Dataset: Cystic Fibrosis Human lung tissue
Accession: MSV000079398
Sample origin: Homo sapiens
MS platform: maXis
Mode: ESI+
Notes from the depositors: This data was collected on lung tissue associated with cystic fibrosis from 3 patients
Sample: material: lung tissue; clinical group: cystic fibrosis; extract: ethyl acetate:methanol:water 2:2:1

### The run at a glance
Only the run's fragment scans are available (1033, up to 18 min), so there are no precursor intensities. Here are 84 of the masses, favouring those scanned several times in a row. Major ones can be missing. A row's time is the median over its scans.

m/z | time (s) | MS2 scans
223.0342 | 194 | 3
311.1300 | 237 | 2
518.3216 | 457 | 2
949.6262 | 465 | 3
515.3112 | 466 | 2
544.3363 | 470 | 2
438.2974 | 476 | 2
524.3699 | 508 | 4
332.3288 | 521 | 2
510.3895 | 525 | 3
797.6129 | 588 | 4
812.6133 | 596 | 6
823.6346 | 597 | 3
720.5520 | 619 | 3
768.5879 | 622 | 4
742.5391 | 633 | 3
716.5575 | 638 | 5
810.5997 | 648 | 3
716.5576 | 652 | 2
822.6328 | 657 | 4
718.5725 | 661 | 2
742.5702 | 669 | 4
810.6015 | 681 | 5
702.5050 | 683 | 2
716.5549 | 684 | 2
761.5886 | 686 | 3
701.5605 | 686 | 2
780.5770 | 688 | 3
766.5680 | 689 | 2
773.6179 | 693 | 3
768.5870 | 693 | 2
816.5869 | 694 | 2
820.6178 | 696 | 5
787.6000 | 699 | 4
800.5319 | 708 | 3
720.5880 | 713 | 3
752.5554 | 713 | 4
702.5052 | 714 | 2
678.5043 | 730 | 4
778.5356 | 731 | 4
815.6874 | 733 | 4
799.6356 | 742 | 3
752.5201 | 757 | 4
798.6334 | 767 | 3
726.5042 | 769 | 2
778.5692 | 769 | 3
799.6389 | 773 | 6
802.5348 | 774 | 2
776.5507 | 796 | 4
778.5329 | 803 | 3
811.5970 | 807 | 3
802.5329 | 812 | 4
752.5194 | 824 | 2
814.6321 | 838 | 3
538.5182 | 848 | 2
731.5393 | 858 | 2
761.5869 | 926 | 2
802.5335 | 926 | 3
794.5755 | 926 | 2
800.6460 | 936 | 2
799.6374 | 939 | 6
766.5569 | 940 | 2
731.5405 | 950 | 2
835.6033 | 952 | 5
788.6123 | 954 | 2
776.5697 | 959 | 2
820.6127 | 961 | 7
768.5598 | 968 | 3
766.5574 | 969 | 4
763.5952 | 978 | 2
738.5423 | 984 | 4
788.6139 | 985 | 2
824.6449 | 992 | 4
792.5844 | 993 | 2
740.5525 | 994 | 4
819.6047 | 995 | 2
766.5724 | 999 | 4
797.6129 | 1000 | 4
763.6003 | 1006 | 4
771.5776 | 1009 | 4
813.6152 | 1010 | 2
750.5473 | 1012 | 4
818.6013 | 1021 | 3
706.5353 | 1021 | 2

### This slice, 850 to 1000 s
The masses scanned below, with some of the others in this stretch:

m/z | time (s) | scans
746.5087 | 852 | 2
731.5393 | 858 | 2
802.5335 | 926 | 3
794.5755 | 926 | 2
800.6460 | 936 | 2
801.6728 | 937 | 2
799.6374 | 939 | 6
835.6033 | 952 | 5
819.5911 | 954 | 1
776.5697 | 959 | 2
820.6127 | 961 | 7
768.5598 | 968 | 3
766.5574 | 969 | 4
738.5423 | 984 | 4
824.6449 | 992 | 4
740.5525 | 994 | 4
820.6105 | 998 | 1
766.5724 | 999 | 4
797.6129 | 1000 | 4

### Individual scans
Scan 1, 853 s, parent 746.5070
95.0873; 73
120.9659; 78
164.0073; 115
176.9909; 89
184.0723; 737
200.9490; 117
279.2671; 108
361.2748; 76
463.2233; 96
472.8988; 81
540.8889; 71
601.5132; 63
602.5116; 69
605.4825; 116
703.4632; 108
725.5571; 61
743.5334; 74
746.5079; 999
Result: Ion formula C41H74NNaO7P+; adduct and structure open. This ion alone may not settle the call.
Fragment ions: m/z 164.0073 C2H8NNaO4P+ | m/z 176.9909 C3H7NaO5P+ | m/z 361.2748 C23H37O3+ | m/z 463.2233 C23H37NaO6P+ | m/z 703.4632 C39H69NaO7P+ loss of C2H5N | m/z 746.5079 C41H74NNaO7P+ precursor

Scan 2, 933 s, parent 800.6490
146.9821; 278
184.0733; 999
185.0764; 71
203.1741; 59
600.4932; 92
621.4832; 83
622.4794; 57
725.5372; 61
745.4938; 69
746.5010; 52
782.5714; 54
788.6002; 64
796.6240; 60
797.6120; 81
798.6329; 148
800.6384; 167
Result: Likely formula C46H90NO7P ([M+H]+, ion C46H91NO7P+). Likely class: Glycerophospholipids.
Fragment ions: m/z 621.4832 C34H70O7P+ | m/z 622.4794 C33H69NO7P+

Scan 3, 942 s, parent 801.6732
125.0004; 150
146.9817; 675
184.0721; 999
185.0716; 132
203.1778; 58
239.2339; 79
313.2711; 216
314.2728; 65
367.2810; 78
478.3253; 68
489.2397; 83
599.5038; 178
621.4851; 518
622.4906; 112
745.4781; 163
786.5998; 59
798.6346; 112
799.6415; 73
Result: Probably SM 41:2;O2, C46H91N2O6P, as [M+H]+. What was isolated is the M+2 isotope of that ion.

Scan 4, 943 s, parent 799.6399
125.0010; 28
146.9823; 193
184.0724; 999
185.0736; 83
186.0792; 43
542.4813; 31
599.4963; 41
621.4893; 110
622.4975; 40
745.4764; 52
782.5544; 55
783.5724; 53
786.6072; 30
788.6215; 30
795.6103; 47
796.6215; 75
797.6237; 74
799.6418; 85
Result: Probably PC O-38:3, C46H88NO7P, as [M+H]+. What was isolated is the M+1 isotope of that ion.

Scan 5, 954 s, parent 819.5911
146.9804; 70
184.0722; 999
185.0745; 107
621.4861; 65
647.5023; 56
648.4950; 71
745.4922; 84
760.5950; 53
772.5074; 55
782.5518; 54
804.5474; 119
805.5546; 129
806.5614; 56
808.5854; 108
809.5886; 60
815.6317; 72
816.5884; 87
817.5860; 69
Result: Probably SM 42:7;O3, C47H83N2O7P, as [M+H]+.
Fragment ions: m/z 648.4950 C35H71NO7P+

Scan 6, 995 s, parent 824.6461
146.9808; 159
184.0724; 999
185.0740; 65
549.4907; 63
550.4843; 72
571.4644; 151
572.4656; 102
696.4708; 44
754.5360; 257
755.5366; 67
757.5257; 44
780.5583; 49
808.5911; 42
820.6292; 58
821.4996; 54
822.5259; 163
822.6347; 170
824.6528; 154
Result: Tentatively the lipid PC O-40:5 (C48H88NO7P, [M+H]+). What was isolated is the M+2 isotope of that ion.

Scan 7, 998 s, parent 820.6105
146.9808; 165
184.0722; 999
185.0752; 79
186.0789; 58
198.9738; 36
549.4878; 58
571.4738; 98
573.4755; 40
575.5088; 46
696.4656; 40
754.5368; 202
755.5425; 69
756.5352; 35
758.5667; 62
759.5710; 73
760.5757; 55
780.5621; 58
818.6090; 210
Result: Probably PC O-40:7, C48H84NO7P, as [M+H]+. What was isolated is the M+2 isotope of that ion.

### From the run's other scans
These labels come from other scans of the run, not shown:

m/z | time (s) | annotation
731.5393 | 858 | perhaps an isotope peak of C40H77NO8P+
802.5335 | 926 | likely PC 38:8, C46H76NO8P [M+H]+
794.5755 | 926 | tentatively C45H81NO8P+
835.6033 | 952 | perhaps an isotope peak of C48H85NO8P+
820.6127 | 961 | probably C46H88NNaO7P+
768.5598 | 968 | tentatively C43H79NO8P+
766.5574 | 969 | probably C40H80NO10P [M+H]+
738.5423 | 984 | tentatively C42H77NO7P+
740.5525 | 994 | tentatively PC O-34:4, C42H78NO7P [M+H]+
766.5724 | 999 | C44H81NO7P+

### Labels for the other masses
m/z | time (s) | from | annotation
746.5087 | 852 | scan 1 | probably C41H74NNaO7P+
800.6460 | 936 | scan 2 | probably C46H90NO7P [M+H]+
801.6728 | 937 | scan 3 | perhaps an isotope peak of C46H92N2O6P+
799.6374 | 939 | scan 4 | perhaps an isotope peak of C46H89NO7P+
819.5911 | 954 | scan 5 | likely SM 42:7;O3, C47H83N2O7P [M+H]+
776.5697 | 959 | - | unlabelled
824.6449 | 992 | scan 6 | perhaps an isotope peak of C48H89NO7P+
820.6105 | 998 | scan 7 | perhaps an isotope peak of C48H85NO7P+
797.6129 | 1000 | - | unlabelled